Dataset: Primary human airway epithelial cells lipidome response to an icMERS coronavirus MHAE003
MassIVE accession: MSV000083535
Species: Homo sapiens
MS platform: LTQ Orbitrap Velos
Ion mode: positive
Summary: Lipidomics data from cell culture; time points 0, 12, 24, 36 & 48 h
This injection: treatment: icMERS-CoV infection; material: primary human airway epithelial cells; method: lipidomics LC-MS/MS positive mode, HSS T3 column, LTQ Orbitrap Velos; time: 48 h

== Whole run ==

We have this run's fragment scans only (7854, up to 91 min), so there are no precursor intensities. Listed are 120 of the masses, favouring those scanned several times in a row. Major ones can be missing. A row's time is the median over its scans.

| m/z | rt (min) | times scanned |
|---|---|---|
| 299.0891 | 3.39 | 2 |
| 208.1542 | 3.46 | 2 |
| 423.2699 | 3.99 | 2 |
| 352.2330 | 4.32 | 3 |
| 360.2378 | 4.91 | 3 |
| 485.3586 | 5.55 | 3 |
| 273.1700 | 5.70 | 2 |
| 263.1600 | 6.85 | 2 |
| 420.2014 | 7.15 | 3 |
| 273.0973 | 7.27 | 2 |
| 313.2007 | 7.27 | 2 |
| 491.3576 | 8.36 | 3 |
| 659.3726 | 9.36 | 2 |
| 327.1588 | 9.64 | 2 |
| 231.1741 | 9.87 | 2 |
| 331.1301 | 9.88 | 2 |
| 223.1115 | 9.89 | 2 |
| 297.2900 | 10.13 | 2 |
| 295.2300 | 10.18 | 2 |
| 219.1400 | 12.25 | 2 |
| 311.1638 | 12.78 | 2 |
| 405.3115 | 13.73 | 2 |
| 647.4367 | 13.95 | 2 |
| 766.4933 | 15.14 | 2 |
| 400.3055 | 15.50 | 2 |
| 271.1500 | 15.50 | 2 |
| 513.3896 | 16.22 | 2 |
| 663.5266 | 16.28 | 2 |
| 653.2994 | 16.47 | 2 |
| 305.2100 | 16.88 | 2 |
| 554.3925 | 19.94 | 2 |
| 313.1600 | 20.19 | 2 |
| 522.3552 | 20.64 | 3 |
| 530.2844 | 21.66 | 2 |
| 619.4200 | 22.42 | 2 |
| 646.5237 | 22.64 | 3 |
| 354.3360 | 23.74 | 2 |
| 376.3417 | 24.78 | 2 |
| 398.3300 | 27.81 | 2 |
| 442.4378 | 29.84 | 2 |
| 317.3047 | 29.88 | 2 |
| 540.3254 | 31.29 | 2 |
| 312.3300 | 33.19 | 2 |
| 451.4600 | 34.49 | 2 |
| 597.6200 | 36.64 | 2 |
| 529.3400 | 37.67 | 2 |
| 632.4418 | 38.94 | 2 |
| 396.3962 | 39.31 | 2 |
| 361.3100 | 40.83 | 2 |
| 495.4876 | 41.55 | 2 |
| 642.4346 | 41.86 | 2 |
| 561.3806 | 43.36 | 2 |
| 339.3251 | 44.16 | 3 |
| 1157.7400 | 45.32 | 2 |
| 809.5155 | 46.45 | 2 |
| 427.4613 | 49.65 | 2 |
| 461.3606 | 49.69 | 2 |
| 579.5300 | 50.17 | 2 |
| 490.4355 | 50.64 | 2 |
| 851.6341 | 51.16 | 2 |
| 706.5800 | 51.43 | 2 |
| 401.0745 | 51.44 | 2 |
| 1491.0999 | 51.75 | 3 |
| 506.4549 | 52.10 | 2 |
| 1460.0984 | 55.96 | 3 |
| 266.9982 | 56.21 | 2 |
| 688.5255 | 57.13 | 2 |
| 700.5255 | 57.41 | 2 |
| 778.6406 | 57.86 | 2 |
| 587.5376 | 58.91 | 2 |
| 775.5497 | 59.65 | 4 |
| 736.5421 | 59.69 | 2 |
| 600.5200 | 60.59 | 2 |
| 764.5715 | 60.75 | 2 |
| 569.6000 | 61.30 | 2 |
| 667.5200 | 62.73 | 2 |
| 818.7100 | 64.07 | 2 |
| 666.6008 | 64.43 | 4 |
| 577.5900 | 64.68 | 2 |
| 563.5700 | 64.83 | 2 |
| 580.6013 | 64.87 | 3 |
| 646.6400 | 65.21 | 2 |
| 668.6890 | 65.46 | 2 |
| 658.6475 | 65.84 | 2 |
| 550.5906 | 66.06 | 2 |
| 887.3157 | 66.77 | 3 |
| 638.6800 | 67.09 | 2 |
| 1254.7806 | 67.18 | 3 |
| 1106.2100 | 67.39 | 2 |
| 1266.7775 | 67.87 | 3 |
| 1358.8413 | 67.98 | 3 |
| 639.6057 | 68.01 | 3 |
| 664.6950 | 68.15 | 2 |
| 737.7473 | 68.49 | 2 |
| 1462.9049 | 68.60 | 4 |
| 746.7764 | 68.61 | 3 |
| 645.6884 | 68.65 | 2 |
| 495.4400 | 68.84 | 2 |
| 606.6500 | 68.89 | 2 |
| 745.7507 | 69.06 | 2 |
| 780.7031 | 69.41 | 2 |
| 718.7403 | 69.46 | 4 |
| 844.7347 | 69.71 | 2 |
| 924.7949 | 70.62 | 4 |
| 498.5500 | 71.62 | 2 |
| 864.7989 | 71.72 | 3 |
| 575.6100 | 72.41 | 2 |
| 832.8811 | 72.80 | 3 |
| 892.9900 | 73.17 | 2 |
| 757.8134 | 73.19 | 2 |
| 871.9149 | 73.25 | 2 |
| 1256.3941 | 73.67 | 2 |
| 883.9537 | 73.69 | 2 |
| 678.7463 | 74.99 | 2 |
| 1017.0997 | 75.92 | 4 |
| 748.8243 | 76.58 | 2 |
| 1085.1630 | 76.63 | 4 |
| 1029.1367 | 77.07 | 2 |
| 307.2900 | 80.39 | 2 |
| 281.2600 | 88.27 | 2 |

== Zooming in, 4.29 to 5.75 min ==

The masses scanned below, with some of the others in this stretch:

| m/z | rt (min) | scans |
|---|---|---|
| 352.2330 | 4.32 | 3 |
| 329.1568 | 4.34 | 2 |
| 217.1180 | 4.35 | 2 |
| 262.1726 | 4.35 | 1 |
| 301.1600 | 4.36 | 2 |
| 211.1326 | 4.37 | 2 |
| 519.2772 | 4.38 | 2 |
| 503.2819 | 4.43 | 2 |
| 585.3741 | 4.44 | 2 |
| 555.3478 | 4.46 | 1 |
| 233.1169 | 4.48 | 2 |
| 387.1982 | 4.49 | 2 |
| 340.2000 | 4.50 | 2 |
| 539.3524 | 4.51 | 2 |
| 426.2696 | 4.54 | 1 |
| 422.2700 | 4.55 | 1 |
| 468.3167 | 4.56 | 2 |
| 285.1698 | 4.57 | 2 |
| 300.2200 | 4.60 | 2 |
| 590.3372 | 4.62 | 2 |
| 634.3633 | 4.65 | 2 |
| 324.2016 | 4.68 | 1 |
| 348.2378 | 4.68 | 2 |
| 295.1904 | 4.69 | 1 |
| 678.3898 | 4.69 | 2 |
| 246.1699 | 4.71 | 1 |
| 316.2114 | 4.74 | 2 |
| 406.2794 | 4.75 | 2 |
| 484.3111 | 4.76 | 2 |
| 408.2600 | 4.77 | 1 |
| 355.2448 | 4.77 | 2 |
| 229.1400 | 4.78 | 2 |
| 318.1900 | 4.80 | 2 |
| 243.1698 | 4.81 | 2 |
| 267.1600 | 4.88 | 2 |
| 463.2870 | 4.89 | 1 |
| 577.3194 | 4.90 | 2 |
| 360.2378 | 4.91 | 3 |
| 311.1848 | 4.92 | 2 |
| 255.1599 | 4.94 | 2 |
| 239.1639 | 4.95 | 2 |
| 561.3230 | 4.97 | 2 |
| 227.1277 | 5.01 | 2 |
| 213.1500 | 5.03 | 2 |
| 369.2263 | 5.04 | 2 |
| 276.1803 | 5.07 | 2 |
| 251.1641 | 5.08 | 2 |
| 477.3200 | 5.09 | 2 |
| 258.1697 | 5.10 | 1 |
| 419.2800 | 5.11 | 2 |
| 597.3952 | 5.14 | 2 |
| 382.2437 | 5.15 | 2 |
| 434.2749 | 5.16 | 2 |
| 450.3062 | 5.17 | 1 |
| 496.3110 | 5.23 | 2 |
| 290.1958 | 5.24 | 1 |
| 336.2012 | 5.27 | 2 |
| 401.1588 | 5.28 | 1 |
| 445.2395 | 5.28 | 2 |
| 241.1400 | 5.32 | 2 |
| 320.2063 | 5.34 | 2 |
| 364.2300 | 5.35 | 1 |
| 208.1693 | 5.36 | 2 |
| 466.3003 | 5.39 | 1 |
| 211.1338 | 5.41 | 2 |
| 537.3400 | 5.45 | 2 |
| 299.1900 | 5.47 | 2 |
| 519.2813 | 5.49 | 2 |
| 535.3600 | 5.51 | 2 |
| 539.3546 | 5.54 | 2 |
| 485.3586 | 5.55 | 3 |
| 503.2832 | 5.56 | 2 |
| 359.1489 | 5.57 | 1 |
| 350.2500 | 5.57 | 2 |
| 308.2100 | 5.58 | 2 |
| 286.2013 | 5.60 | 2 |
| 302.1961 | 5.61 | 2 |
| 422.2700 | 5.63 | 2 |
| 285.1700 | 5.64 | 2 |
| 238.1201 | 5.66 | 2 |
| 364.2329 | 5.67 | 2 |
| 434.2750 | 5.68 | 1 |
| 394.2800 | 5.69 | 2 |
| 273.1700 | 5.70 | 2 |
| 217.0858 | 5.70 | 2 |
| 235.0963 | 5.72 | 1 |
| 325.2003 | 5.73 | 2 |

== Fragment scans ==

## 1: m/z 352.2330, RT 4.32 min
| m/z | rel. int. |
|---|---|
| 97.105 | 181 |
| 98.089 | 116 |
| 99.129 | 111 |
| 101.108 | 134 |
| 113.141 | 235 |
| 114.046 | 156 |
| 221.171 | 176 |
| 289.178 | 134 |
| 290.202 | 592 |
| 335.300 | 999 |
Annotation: Best ion formula, uncertain: C16H34NO7+. This scan alone may not settle the call. Some main peaks are unassigned, so the spectrum may be mixed.

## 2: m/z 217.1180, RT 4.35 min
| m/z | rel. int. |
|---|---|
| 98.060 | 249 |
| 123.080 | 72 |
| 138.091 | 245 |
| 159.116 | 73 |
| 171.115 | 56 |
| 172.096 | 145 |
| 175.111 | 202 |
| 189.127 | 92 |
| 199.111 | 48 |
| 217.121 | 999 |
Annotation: Mass differences fit CH3NO to 172.096.

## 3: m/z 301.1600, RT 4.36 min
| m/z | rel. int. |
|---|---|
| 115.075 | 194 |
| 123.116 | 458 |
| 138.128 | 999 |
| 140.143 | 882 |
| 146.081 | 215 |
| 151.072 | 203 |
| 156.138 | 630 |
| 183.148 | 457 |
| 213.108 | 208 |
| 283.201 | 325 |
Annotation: Fragments with one fitting formula: 146.081 C6H12NO3+, 123.116 C9H15+.

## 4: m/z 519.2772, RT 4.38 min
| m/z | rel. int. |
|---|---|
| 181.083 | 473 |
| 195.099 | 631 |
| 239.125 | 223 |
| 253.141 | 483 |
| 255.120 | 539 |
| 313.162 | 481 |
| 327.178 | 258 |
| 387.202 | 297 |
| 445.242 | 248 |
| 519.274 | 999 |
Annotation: No annotation.

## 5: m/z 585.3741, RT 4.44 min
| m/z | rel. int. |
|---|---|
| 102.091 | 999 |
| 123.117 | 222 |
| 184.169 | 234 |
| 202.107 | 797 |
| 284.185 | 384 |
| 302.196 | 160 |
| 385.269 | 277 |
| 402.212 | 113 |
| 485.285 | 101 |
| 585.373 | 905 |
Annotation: Ion C30H53N2O9+, likely [M+H]+ of C30H52N2O9; structure open. Estimated probability 0.72.
Peak assignments: 585.373: precursor | 485.285: C24H41N2O8+ | 402.212: C19H32NO8+ | 385.269: C20H37N2O5+ | 302.196: C15H28NO5+ | 284.185: C15H26NO4+ | 202.107: C9H16NO4+ | 184.169: C11H22NO+ | 123.117: C9H15+ | 102.091: C5H12NO+

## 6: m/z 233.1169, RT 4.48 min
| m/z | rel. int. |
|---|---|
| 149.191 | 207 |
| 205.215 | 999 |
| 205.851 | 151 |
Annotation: Ion formula C14H17O3+; adduct and structure open. This scan alone may not settle the call. Some main peaks are unassigned, so the spectrum may be mixed.

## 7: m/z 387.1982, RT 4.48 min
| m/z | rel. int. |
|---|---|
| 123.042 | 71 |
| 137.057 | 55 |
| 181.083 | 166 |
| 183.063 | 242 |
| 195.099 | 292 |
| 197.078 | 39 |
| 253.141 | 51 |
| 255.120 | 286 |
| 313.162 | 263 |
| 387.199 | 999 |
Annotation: Ion C17H32NaO8+, likely [M+Na]+ of C17H32O8; structure open. Estimated probability 0.86.
Peak assignments: 387.199: precursor | 255.120: C11H20NaO5+ | 253.141: C12H22NaO4+ | 197.078: C8H14NaO4+ | 195.099: C9H16NaO3+ | 183.063: C7H12NaO4+ | 181.083: C8H14NaO3+ | 137.057: C6H10NaO2+ | 123.042: C5H8NaO2+

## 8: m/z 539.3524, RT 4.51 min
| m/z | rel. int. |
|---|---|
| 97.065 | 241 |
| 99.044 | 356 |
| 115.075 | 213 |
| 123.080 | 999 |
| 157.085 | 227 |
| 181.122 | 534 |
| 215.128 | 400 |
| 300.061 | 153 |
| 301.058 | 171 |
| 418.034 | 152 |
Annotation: Unknown.

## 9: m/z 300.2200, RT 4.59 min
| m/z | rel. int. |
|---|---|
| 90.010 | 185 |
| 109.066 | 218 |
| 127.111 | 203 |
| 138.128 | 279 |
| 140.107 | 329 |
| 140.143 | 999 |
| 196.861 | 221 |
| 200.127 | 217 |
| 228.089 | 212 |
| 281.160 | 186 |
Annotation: Fragments with one fitting formula: 140.143 C9H18N+, 138.128 C9H16N+.

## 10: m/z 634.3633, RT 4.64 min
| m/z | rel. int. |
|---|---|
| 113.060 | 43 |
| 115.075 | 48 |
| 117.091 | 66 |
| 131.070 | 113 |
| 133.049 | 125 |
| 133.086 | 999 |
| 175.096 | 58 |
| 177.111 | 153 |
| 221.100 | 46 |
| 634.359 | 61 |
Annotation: Ion C27H56NO15+, likely [M+NH4]+ of C27H52O15; structure open. Estimated probability 0.88.
Chance of each structure for C27H52O15 [M+NH4]+: 9% C=COCCOCCOCCOCCOCCOCCOCCOCCOCCOCCOCCOCCOC(=O)O (in silico) | 3% CC(=O)OCCOCCOCCOCCOCCOCCOCCOCCOCCOCCOCCOCCC(=O)O | 3% C=COC(=O)OCCOCCOCCOCCOCCOCCOCCOCCOCCOCCOCCOCCO (in silico) | 85% not listed
Peak assignments: 634.359: precursor | 221.100: C9H17O6+ | 177.111: C8H17O4+ | 175.096: C8H15O4+ | 133.086: C6H13O3+ | 133.049: C5H9O4+ | 131.070: C6H11O3+ | 117.091: C6H13O2+ | 115.075: C6H11O2+ | 113.060: C6H9O2+

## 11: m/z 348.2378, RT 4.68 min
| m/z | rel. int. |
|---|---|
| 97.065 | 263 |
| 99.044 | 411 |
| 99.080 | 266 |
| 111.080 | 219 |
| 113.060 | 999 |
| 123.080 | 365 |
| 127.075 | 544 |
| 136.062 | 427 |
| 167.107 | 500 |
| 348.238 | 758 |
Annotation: Best ion formula, uncertain: C17H34NO6+. Estimated probability 0.78.
Peak assignments: 348.238: precursor | 167.107: C10H15O2+ | 127.075: C7H11O2+ | 123.080: C8H11O+ | 113.060: C6H9O2+ | 111.080: C7H11O+ | 99.080: C6H11O+ | 99.044: C5H7O2+ | 97.065: C6H9O+

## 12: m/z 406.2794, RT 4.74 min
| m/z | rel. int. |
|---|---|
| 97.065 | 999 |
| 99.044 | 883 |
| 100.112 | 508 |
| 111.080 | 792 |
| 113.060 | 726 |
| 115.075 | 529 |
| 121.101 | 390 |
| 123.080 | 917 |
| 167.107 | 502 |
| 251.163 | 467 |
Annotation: Formula candidates: C20H40NO7+, score 0.45. Fragments with one fitting formula: 121.101 C9H13+, 100.112 C6H14N+.

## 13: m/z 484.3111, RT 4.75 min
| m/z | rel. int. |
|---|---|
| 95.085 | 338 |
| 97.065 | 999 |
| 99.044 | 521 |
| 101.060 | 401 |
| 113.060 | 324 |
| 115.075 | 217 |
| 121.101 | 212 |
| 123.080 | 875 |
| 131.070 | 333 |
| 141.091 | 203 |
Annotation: Ion C22H46NO10+, likely [M+NH4]+ of C22H42O10; structure open. Estimated probability 0.73.
Peak assignments: 141.091: C8H13O2+ | 131.070: C6H11O3+ | 123.080: C8H11O+ | 121.101: C9H13+ | 115.075: C6H11O2+ | 113.060: C6H9O2+ | 101.060: C5H9O2+ | 99.044: C5H7O2+ | 97.065: C6H9O+ | 95.085: C7H11+

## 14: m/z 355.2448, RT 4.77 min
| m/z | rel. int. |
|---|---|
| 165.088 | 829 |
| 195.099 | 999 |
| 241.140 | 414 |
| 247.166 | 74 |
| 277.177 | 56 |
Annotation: Formula candidates: C18H36NaO5+, score 0.09.

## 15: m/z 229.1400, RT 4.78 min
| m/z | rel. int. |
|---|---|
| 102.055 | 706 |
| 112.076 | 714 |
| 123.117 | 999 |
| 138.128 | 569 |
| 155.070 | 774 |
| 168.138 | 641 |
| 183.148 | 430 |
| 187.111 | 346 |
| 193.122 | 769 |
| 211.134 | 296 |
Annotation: Unknown.

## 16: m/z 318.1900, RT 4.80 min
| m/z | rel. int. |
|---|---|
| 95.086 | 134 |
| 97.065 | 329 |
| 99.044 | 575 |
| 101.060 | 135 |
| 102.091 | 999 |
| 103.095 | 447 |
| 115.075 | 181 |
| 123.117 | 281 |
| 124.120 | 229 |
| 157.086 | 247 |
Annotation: Best ion formula, uncertain: C15H28NO6+. Estimated probability 0.50.
Peak assignments: 157.086: C8H13O3+ | 123.117: C9H15+ | 115.075: C6H11O2+ | 101.060: C5H9O2+ | 99.044: C5H7O2+ | 97.065: C6H9O+ | 95.086: C7H11+

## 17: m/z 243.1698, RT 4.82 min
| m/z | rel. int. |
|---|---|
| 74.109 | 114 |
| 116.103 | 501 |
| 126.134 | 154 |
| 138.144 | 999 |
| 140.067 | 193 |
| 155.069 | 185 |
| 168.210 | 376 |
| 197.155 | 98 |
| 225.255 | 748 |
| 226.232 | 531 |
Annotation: Ion formula C12H23N2O3+; adduct and structure open. This scan alone may not settle the call. Some main peaks are unassigned, so the spectrum may be mixed.

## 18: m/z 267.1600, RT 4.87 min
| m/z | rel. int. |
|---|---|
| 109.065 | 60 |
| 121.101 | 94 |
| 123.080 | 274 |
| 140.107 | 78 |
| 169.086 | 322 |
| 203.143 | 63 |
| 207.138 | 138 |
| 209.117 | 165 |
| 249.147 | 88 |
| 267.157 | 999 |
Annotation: Ion C15H23O4+, likely [M+H]+ of C15H22O4; structure open. Estimated probability 0.87.
Peak assignments: 267.157: precursor | 249.147: C15H21O3+ | 209.117: C12H17O3+ | 207.138: C13H19O2+ | 203.143: C14H19O+ | 169.086: C9H13O3+ | 123.080: C8H11O+ | 121.101: C9H13+ | 109.065: C7H9O+

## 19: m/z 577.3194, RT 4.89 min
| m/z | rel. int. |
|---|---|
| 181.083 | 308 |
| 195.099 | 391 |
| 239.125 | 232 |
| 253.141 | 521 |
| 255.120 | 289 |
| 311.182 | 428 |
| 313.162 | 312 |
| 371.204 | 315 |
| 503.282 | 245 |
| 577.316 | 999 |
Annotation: Formula candidates: C26H50NaO12+, score 0.08.

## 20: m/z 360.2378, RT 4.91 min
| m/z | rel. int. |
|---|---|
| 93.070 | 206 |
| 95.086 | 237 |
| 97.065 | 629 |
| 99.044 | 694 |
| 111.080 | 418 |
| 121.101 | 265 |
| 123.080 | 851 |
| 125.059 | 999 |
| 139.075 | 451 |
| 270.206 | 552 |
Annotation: Best ion formula, uncertain: C18H34NO6+. Estimated probability 0.63.
Peak assignments: 270.206: C15H28NO3+ | 139.075: C8H11O2+ | 125.059: C7H9O2+ | 123.080: C8H11O+ | 121.101: C9H13+ | 111.080: C7H11O+ | 99.044: C5H7O2+ | 97.065: C6H9O+ | 95.086: C7H11+ | 93.070: C7H9+

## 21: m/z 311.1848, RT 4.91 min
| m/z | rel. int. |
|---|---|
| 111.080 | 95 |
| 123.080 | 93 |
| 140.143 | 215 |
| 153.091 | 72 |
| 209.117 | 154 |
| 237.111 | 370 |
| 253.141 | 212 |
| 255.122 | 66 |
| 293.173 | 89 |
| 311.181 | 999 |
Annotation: Mass differences fit C4H8 to 255.122. Fragments with one fitting formula: 140.143 C9H18N+.

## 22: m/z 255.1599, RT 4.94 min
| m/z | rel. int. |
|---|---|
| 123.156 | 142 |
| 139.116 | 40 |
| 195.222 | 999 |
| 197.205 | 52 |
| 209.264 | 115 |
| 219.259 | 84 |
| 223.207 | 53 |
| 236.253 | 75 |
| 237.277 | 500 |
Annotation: Best ion formula, uncertain: C14H23O4+. This scan alone may not settle the call. Some main peaks are unassigned, so the spectrum may be mixed.

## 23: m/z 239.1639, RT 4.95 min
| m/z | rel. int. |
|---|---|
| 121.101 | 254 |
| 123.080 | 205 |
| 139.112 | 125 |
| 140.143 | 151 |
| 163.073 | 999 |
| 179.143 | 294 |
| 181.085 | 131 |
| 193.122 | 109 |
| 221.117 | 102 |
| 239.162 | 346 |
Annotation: Ion formula C14H23O3+; adduct and structure open.

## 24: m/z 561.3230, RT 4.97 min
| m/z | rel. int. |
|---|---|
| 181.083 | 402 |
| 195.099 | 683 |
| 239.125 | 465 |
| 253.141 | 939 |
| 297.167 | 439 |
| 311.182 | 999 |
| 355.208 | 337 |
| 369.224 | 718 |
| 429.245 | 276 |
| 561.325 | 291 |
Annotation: Best ion formula, uncertain: C26H50NaO11+. Estimated probability 0.59.
Peak assignments: 561.325: precursor | 429.245: C20H38NaO8+ | 369.224: C18H34NaO6+ | 355.208: C17H32NaO6+ | 311.182: C15H28NaO5+ | 297.167: C14H26NaO5+ | 253.141: C12H22NaO4+ | 239.125: C11H20NaO4+ | 195.099: C9H16NaO3+ | 181.083: C8H14NaO3+

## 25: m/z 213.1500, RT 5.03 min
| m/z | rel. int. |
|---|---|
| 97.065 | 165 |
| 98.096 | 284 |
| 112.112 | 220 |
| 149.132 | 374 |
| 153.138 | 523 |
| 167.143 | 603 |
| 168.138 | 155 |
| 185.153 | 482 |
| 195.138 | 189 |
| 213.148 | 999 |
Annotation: Ion C12H21O3+, likely [M+H]+ of C12H20O3; structure open. Estimated probability 0.72.
Peak assignments: 213.148: precursor | 195.138: C12H19O2+ | 185.153: C11H21O2+ | 167.143: C11H19O+ | 149.132: C11H17+ | 97.065: C6H9O+

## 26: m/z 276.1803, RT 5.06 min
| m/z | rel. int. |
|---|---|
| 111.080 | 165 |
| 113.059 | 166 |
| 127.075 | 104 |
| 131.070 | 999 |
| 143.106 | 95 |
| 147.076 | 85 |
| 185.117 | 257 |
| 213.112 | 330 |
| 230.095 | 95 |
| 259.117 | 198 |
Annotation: Best ion formula, uncertain: C13H26NO5+. This ion alone may not settle the call. Estimated probability 0.84.
Peak assignments: 213.112: C11H17O4+ | 185.117: C10H17O3+ | 143.106: C8H15O2+ | 131.070: C6H11O3+ | 127.075: C7H11O2+ | 113.059: C6H9O2+ | 111.080: C7H11O+

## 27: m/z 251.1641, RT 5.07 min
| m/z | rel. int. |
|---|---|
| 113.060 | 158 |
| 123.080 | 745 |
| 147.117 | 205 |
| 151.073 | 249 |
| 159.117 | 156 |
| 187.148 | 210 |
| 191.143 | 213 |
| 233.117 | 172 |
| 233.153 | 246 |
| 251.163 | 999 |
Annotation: Ion C15H23O3+, likely [M+H]+ of C15H22O3; structure open. Estimated probability 0.92.
Peak assignments: 251.163: precursor | 233.153: C15H21O2+ | 191.143: C13H19O+ | 187.148: C14H19+ | 159.117: C12H15+ | 147.117: C11H15+ | 123.080: C8H11O+ | 113.060: C6H9O2+

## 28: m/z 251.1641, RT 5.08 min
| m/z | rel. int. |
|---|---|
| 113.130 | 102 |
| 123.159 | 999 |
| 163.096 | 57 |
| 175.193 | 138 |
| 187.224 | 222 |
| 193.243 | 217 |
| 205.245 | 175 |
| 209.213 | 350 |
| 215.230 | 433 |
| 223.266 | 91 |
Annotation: Ion formula C15H23O3+; adduct and structure open. This scan alone may not settle the call. Some main peaks are unassigned, so the spectrum may be mixed.

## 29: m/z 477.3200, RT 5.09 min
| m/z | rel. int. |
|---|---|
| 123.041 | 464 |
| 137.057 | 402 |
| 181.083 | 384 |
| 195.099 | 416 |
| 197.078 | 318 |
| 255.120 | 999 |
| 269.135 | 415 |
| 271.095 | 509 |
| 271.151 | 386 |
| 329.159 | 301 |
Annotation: Best ion formula, uncertain: C28H45O6+. This scan alone may not settle the call. Some main peaks are unassigned, so the spectrum may be mixed.

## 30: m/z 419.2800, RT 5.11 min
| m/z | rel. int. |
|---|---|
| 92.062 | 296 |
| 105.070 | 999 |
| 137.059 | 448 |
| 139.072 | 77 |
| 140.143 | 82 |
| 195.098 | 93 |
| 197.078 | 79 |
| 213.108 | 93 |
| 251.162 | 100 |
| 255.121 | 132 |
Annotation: Fragments with one fitting formula: 140.143 C9H18N+, 105.070 C8H9+.

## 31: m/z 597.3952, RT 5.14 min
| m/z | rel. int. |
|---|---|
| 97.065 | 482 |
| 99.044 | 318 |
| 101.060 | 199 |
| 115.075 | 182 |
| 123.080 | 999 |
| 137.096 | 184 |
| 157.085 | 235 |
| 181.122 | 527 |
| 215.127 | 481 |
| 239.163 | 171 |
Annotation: Formula candidates: C33H57O9+, score 0.11. Fragments with one fitting formula: 137.096 C9H13O+.

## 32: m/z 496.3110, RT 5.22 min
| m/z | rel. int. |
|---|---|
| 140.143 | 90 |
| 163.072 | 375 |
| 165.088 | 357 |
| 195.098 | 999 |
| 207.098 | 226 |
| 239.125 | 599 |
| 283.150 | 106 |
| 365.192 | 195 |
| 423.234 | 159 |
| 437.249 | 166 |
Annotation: Fragments with one fitting formula: 140.143 C9H18N+.

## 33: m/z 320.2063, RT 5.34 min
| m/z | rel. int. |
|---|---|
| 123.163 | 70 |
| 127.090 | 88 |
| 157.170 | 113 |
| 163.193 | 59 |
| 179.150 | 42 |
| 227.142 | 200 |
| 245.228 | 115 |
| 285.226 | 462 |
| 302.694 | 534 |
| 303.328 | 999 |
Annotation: Ion formula C15H30NO6+; adduct and structure open. This scan alone may not settle the call. Some main peaks are unassigned, so the spectrum may be mixed.

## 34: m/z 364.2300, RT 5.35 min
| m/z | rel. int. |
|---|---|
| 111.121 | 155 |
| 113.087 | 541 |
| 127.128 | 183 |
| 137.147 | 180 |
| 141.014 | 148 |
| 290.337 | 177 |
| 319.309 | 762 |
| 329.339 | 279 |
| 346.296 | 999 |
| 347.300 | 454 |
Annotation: Best ion formula, uncertain: C17H34NO7+. This scan alone may not settle the call. Some main peaks are unassigned, so the spectrum may be mixed.

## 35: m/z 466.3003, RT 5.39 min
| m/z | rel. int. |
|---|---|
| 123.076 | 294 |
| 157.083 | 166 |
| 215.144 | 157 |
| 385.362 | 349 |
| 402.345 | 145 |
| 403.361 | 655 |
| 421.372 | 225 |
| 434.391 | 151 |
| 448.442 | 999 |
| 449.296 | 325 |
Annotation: Best ion formula, uncertain: C22H44NO9+. This scan alone may not settle the call. Some main peaks are unassigned, so the spectrum may be mixed.

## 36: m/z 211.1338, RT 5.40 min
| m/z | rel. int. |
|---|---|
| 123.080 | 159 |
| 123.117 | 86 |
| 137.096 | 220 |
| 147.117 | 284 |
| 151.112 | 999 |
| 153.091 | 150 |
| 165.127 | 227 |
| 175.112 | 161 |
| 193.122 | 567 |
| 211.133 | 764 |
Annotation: Ion C12H19O3+, likely [M+H]+ of C12H18O3; structure open. Estimated probability 0.84.
Peak assignments: 211.133: precursor | 193.122: C12H17O2+ | 175.112: C12H15O+ | 165.127: C11H17O+ | 153.091: C9H13O2+ | 151.112: C10H15O+ | 147.117: C11H15+ | 137.096: C9H13O+ | 123.117: C9H15+ | 123.080: C8H11O+

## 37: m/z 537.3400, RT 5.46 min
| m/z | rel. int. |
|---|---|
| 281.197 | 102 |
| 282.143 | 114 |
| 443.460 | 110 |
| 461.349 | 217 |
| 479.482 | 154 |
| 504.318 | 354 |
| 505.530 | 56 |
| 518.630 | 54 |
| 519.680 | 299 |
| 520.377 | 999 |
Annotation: Likely siloxane background ion. This scan alone may not settle the call. Estimated probability 0.93.

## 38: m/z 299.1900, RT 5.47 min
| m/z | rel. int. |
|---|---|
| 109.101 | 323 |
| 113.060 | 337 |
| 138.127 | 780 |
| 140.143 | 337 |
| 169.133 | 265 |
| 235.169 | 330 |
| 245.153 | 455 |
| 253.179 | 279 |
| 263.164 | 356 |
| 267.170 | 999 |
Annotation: Fragments with one fitting formula: 140.143 C9H18N+, 138.127 C9H16N+, 109.101 C8H13+.

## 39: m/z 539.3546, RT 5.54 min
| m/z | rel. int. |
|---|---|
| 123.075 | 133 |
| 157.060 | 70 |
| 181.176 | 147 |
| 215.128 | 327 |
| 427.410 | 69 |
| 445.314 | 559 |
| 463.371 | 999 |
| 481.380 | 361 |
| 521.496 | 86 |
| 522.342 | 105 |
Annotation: Best ion formula, uncertain: C28H52NaO8+. This scan alone may not settle the call. Some main peaks are unassigned, so the spectrum may be mixed.

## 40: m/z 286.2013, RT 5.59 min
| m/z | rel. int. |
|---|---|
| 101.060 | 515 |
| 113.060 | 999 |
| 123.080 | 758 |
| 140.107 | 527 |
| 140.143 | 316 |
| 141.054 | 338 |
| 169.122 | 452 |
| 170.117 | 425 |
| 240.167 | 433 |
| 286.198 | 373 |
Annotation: Best ion formula, uncertain: C15H28NO4+. This scan alone may not settle the call. Estimated probability 0.73.
Peak assignments: 286.198: precursor | 170.117: C9H16NO2+ | 169.122: C10H17O2+ | 141.054: C7H9O3+ | 140.143: C9H18N+ | 140.107: C8H14NO+ | 123.080: C8H11O+ | 113.060: C6H9O2+ | 101.060: C5H9O2+

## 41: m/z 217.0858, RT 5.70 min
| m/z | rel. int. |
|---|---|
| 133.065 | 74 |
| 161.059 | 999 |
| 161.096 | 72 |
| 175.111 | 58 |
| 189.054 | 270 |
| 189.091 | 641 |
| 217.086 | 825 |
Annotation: Ion formula C13H13O3+; adduct and structure open. Estimated probability 1.00.
Peak assignments: 217.086: precursor | 189.091: C12H13O2+ | 189.054: C11H9O3+ | 161.096: C11H13O+ | 161.059: C10H9O2+ | 133.065: C9H9O+

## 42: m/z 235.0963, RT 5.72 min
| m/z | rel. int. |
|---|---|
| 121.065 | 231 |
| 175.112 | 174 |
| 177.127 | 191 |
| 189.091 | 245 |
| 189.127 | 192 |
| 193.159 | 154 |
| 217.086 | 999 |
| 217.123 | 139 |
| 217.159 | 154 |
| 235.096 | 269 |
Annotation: Ion C13H15O4+, likely [M+H]+ of C13H14O4; structure open. Estimated probability 0.95.
Peak assignments: 235.096: precursor | 217.086: C13H13O3+ | 189.091: C12H13O2+ | 121.065: C8H9O+

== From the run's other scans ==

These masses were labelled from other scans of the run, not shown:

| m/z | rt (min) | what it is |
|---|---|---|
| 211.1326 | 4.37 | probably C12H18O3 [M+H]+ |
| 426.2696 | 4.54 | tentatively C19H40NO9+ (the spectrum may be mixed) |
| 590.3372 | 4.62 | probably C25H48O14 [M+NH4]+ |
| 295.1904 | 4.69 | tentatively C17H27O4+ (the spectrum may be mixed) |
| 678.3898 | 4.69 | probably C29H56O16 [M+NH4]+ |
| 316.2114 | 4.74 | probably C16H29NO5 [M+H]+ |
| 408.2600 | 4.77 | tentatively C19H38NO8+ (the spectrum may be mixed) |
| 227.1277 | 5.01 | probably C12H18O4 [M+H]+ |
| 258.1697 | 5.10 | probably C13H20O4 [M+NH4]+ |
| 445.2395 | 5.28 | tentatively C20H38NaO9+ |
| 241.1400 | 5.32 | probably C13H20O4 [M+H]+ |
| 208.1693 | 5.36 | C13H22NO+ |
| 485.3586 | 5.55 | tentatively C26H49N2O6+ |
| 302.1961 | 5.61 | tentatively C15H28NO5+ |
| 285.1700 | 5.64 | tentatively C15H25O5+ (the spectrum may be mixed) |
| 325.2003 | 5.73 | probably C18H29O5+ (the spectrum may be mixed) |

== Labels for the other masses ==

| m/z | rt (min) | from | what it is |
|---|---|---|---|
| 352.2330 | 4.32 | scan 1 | tentatively C16H34NO7+ (the spectrum may be mixed) |
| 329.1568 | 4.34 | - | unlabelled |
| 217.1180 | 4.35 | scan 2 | unlabelled |
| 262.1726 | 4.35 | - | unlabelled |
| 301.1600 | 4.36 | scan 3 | unlabelled |
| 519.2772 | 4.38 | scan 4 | unlabelled |
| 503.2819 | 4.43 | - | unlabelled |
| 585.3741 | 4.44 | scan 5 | probably C30H52N2O9 [M+H]+ |
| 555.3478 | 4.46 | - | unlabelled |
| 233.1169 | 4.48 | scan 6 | probably C14H17O3+ (the spectrum may be mixed) |
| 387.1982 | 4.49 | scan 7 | probably C17H32O8 [M+Na]+ |
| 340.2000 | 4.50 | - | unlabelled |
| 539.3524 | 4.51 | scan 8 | unlabelled |
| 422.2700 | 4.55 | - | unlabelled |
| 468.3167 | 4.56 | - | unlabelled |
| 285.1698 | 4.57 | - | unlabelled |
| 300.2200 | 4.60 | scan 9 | unlabelled |
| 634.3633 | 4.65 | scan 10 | probably C27H52O15 [M+NH4]+ |
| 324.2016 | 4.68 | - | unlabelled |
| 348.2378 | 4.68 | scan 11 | tentatively C17H34NO6+ |
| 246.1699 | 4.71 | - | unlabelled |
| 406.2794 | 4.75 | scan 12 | unlabelled |
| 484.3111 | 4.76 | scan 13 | probably C22H42O10 [M+NH4]+ |
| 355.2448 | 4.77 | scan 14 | unlabelled |
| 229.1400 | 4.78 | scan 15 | unlabelled |
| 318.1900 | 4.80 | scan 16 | tentatively C15H28NO6+ |
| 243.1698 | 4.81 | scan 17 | probably C12H23N2O3+ (the spectrum may be mixed) |
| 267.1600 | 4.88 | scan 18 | probably C15H22O4 [M+H]+ |
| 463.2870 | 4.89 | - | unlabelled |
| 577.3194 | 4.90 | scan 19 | unlabelled |
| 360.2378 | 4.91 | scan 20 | tentatively C18H34NO6+ |
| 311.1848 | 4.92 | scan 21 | unlabelled |
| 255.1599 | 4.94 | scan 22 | tentatively C14H23O4+ (the spectrum may be mixed) |
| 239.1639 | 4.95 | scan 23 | probably C14H23O3+ |
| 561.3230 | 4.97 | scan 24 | tentatively C26H50NaO11+ |
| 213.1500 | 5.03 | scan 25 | probably C12H20O3 [M+H]+ |
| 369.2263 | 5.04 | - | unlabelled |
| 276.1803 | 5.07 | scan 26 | tentatively C13H26NO5+ |
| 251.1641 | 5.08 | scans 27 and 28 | probably C15H22O3 [M+H]+ |
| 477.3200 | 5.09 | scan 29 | tentatively C28H45O6+ (the spectrum may be mixed) |
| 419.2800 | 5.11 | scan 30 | unlabelled |
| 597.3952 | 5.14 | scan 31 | unlabelled |
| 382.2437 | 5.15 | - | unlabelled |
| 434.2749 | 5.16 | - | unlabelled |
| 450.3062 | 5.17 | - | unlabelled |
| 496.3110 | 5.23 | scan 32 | unlabelled |
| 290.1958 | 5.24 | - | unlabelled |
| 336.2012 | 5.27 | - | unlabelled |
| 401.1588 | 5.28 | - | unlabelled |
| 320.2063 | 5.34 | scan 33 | probably C15H30NO6+ (the spectrum may be mixed) |
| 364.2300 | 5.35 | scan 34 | tentatively C17H34NO7+ (the spectrum may be mixed) |
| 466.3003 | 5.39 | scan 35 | tentatively C22H44NO9+ (the spectrum may be mixed) |
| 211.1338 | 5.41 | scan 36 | probably C12H18O3 [M+H]+ |
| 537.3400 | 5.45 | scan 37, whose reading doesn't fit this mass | unlabelled |
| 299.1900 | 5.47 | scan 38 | unlabelled |
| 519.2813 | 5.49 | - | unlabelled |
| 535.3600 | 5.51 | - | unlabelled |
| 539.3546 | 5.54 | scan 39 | tentatively C28H52NaO8+ (the spectrum may be mixed) |
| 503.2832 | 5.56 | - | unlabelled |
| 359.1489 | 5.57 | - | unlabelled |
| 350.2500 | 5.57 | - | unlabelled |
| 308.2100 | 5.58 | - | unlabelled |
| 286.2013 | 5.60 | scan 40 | tentatively C15H28NO4+ |
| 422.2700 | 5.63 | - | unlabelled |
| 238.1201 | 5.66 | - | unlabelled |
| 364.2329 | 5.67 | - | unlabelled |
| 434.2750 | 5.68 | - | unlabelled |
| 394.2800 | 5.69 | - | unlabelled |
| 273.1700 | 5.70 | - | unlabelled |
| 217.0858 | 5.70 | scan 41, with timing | probably [M+H-H2O]+ of the molecule that gives 235.0963 (C13H14O4) |
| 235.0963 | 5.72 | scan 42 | probably C13H14O4 [M+H]+ |

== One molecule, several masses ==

- At 5.72 min, 2 masses probably come from one molecule, C13H14O4: 235.0963 [M+H]+ and 217.0858 [M+H-H2O]+.